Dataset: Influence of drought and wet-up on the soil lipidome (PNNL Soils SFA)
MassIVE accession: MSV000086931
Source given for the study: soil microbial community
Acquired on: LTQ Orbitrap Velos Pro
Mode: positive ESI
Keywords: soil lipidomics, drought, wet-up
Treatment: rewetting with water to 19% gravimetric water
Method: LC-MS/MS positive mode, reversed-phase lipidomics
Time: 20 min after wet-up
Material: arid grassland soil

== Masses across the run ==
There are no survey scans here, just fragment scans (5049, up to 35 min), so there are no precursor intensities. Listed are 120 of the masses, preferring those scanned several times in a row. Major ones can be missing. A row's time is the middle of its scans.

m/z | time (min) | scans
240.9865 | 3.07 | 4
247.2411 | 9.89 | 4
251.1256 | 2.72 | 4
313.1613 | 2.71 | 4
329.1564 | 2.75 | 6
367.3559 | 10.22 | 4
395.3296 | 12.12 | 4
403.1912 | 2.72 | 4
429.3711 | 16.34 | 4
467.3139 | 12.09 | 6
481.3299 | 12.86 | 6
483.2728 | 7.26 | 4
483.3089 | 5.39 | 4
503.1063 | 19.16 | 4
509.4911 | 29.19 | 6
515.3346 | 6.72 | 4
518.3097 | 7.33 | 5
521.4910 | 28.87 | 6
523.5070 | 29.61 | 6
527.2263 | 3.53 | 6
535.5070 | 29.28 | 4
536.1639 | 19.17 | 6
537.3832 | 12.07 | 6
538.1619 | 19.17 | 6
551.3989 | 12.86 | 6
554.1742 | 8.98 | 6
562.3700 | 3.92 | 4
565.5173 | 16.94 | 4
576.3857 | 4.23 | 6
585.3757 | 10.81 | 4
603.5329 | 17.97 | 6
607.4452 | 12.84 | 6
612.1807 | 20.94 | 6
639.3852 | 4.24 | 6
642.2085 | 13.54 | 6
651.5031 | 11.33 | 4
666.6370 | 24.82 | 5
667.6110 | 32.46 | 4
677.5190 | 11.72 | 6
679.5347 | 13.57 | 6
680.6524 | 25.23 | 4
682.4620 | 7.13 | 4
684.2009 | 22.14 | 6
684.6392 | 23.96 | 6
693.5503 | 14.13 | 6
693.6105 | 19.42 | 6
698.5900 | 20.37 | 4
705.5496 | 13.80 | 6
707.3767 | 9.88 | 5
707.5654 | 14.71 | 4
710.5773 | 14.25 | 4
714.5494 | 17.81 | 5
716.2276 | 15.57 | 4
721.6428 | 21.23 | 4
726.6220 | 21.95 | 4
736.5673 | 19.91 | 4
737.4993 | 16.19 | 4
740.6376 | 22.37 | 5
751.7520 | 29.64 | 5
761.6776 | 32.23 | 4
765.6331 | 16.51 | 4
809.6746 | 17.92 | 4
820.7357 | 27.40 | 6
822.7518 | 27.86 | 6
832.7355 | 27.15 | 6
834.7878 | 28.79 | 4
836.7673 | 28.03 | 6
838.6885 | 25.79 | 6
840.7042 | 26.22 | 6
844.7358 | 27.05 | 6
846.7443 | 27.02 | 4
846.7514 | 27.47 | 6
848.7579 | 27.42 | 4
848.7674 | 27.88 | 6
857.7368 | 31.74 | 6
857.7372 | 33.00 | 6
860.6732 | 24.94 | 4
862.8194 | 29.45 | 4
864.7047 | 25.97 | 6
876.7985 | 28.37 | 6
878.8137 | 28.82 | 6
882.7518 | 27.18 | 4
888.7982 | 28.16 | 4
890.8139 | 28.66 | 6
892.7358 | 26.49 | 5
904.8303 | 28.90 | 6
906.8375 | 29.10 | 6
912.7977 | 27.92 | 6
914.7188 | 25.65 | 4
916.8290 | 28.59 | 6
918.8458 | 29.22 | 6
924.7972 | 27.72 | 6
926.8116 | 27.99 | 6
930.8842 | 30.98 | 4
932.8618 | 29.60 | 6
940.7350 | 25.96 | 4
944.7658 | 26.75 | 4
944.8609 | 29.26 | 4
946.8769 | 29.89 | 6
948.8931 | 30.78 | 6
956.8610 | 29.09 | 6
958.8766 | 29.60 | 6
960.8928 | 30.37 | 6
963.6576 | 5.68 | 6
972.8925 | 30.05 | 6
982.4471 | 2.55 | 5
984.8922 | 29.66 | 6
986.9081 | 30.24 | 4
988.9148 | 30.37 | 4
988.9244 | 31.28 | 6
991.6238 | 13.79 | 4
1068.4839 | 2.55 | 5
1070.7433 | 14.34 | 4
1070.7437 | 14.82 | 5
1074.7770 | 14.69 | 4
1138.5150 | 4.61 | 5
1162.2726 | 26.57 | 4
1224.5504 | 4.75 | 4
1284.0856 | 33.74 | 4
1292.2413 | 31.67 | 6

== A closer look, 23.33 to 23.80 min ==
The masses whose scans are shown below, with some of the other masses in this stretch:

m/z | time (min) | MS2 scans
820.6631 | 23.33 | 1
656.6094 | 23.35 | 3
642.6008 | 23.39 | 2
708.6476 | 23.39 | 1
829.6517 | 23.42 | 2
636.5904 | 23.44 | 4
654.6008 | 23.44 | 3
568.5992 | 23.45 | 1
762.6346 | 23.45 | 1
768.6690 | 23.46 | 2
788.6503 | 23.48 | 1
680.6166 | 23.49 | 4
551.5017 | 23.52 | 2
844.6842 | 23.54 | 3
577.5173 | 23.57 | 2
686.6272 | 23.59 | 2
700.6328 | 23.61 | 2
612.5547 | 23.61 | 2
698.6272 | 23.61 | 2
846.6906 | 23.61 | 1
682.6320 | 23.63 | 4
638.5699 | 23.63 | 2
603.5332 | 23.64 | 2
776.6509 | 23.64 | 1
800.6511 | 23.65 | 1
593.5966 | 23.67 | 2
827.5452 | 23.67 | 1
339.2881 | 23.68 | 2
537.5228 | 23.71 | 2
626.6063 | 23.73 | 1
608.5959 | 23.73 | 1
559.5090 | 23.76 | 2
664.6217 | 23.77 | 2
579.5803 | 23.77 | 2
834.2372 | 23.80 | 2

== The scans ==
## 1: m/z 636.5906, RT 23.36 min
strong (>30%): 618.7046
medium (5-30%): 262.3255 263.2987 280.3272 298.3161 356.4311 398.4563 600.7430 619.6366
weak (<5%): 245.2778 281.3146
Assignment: The ion is C40H78NO4+. A better scan would help confirm this. Much of the strong signal is not assigned to this ion.

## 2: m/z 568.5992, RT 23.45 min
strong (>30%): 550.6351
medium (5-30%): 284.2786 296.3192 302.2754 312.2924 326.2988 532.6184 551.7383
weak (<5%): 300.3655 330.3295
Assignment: Likely inorganic or metal-containing ion. A better scan would help confirm this. Confidence 0.73.

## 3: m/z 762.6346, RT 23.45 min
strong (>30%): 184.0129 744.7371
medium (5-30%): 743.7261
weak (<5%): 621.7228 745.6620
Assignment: Ion formula probably C43H89NO7P+. A better scan would help confirm this. Confidence 0.70.

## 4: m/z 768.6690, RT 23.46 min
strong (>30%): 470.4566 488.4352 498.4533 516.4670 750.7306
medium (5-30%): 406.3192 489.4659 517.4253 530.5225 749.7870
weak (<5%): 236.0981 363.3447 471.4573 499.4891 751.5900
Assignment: The ion is C46H90NO7+. A better scan would help confirm this.

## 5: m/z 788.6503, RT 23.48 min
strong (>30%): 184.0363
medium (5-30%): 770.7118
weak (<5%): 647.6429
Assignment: A weak lead: PE O-40:1, C45H90NO7P, [M+H]+. A better scan would help confirm this. Confidence 0.67.

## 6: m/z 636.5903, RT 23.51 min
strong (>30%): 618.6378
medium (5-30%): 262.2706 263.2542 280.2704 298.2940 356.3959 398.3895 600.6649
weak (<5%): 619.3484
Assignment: The ion is C40H78NO4+. A better scan would help confirm this. Much of the strong signal is not assigned to this ion.

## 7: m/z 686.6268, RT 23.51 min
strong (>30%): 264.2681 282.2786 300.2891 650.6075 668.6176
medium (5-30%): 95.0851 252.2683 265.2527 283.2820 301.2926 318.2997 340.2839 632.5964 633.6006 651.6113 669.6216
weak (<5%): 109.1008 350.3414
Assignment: Mass differences fit H2O to 668.6176, 2 H2O to 650.6075, 3 H2O to 632.5964. A weak lead: Cer 41:0;O5, C41H83NO6, [M+H]+. Confidence 0.77.

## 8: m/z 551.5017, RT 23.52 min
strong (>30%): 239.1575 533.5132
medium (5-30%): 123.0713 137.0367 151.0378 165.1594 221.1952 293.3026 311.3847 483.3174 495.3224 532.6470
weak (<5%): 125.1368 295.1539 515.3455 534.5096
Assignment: The ion is C35H67O4+. A better scan would help confirm this.

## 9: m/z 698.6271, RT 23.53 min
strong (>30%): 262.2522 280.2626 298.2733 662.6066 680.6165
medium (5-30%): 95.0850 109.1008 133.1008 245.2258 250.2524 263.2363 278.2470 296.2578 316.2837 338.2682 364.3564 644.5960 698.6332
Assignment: Mass differences fit H2O to 680.6165, 2 H2O to 662.6066, 3 H2O to 644.5960. Ion C42H84NO6+, likely [M+H]+ of C42H83NO6; structure open. Confidence 0.99. Likely class: Sphingolipids.

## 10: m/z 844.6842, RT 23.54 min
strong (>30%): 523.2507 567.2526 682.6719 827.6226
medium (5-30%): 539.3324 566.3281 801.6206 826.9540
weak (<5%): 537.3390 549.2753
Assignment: Ion formula probably C48H94NO10+. Much of the strong signal is not assigned to this ion.

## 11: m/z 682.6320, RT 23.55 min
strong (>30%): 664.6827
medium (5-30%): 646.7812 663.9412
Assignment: Ion formula probably C42H84NO5+. Much of the strong signal is not assigned to this ion.

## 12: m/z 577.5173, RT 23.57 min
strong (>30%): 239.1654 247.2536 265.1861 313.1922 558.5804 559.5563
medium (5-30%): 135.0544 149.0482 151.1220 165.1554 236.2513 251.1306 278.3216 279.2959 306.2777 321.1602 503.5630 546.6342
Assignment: The ion is C37H69O4+. A better scan would help confirm this.

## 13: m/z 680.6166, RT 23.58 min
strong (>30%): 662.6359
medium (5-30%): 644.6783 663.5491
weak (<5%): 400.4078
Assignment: Likely inorganic or metal-containing ion. Confidence 0.80.

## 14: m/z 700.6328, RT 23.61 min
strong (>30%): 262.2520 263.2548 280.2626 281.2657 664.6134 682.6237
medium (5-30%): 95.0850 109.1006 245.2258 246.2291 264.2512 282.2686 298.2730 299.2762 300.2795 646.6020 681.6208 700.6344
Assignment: Mass differences fit H2O to 682.6237, 2 H2O to 664.6134, 3 H2O to 646.6020. Ion formula probably C42H84NO6+. The selected precursor is its M+2 isotope peak.

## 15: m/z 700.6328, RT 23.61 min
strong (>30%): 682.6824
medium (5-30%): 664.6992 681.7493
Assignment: The ion is C42H84NO6+. The selected precursor is its M+2 isotope peak.

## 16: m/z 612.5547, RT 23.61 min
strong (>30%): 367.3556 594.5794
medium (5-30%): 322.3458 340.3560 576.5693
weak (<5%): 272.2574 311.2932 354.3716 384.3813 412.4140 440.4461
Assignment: Likely inorganic or metal-containing ion. A better scan would help confirm this. Confidence 0.78.

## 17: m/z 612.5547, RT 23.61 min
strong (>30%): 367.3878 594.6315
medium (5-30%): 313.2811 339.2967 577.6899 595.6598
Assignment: Ion formula probably C37H74NO5+. Much of the strong signal is not assigned to this ion.

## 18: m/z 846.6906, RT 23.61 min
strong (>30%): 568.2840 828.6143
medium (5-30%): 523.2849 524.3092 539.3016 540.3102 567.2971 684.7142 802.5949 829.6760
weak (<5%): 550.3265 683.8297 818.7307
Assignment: Ion formula probably C48H97NO8P+. A better scan would help confirm this. Much of the strong signal is not assigned to this ion.

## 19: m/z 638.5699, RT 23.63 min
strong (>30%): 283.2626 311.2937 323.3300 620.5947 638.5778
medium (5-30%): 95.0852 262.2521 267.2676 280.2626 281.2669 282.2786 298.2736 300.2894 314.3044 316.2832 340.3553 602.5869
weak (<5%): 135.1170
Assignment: Ion formula probably C39H76NO5+. Confidence 0.80.

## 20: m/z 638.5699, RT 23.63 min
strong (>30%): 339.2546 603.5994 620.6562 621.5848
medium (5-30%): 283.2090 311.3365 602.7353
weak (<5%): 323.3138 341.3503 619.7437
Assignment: Ion formula probably C39H76NO5+. A better scan would help confirm this. Much of the strong signal is not assigned to this ion.

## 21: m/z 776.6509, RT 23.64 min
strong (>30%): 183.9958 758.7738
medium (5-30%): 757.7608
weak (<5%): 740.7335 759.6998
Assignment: Ion formula probably C44H91NO7P+. A better scan would help confirm this.

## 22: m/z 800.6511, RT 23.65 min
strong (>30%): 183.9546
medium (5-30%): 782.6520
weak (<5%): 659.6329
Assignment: Ion formula probably C46H91NO7P+. A better scan would help confirm this.

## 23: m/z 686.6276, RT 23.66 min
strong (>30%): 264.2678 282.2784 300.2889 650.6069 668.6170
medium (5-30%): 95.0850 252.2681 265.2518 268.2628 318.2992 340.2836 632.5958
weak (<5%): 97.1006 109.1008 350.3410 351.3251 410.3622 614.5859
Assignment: Mass differences fit H2O to 668.6170, 2 H2O to 650.6069, 3 H2O to 632.5958. A weak lead: Cer 41:0;O5, C41H83NO6, [M+H]+. Confidence 0.78.

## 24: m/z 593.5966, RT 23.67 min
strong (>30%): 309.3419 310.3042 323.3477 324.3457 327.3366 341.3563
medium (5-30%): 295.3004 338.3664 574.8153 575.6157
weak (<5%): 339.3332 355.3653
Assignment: The ion is C38H77N2O2+. A better scan would help confirm this. Much of the strong signal is not assigned to this ion.

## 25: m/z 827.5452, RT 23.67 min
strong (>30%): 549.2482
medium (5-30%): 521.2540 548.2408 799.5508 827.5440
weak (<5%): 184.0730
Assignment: Ion formula probably C53H71N4O4+. This ion alone may not settle the call. Confidence 0.64.

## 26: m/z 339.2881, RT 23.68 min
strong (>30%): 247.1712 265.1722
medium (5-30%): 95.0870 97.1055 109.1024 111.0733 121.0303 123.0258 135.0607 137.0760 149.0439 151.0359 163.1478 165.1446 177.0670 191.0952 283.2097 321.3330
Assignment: The ion is C21H39O3+. A better scan would help confirm this. Much of the strong signal is not assigned to this ion.

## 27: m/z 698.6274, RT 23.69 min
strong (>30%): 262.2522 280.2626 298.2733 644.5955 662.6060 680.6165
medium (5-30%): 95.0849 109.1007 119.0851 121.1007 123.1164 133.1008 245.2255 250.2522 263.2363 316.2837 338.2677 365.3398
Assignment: Mass differences fit H2O to 680.6165, 2 H2O to 662.6060, 3 H2O to 644.5955. Ion C42H84NO6+, likely [M+H]+ of C42H83NO6; structure open. Confidence 0.99. Likely class: Sphingolipids.

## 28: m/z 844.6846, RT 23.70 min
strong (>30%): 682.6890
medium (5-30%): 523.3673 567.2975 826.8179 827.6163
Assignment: Ion formula probably C48H94NO10+. A better scan would help confirm this.

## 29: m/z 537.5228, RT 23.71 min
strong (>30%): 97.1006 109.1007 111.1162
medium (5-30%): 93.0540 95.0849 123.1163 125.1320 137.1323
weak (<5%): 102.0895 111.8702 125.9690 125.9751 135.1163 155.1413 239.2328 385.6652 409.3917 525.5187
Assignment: Ion C35H69O3+, likely [M+H]+ of C35H68O3; structure open. Confidence 0.81.

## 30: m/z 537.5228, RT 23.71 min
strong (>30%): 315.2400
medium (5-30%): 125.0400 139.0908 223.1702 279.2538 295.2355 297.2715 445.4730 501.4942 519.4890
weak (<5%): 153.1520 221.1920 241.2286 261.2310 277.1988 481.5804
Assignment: Ion formula probably C35H69O3+. A better scan would help confirm this. Much of the strong signal is not assigned to this ion.

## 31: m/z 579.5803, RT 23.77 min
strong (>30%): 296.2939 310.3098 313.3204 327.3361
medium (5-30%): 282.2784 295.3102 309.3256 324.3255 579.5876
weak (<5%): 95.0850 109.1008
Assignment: [M+H]+ of C37H74N2O2; probably N-[2-(heptadecanoylamino)ethyl]octadecanamide, CCCCCCCCCCCCCCCCCC(=O)NCCNC(=O)CCCCCCCCCCCCCCCC or a near isomer. Confidence 0.74. Likely class: Fatty Acyls.

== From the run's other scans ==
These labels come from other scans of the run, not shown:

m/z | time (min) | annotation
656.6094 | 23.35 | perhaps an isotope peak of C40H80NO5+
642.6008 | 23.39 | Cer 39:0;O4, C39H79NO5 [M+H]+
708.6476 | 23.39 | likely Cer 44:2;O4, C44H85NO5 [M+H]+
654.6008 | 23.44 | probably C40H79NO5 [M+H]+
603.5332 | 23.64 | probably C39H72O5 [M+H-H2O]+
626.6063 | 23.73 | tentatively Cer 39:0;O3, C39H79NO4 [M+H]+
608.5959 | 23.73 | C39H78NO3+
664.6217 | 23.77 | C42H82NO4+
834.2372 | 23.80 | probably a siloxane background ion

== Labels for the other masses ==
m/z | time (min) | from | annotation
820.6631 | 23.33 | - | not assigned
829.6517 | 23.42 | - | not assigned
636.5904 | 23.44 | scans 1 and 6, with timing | probably [M+H-H2O]+ of the molecule that gives 654.6008 (C40H79NO5)
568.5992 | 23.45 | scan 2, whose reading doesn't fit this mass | not assigned
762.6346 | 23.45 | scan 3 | tentatively C43H89NO7P+
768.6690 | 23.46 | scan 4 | probably C46H90NO7+
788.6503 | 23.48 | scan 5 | tentatively PE O-40:1, C45H90NO7P [M+H]+
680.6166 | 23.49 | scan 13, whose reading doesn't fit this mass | not assigned
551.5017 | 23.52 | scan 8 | probably C35H67O4+
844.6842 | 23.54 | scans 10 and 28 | tentatively C48H94NO10+ (the spectrum may be mixed)
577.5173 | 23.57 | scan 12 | probably C37H69O4+
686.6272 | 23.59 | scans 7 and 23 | tentatively Cer 41:0;O5, C41H83NO6 [M+H]+
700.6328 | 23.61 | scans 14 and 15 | perhaps an isotope peak of C42H84NO6+
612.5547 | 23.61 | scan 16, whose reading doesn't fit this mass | not assigned
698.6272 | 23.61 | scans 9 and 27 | probably C42H83NO6 [M+H]+
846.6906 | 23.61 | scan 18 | tentatively C48H97NO8P+ (the spectrum may be mixed)
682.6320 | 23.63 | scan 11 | tentatively C42H84NO5+ (the spectrum may be mixed)
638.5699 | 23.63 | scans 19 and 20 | tentatively C39H76NO5+
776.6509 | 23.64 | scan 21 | tentatively C44H91NO7P+
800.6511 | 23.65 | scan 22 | tentatively C46H91NO7P+
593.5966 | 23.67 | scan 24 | probably C38H77N2O2+ (the spectrum may be mixed)
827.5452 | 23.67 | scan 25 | tentatively C53H71N4O4+
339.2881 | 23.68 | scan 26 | probably C21H39O3+ (the spectrum may be mixed)
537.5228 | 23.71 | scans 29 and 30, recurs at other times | probably C35H68O3 [M+H]+ (perhaps background, or a peak's tail)
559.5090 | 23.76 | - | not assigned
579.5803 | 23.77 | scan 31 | likely N-[2-(heptadecanoylamino)ethyl]octadecanamide or an isomer, C37H74N2O2 [M+H]+, usually a lab contaminant

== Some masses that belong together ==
- At 23.44 min, 2 masses probably come from one molecule, C40H79NO5: 654.6008 [M+H]+ and 636.5904 [M+H-H2O]+.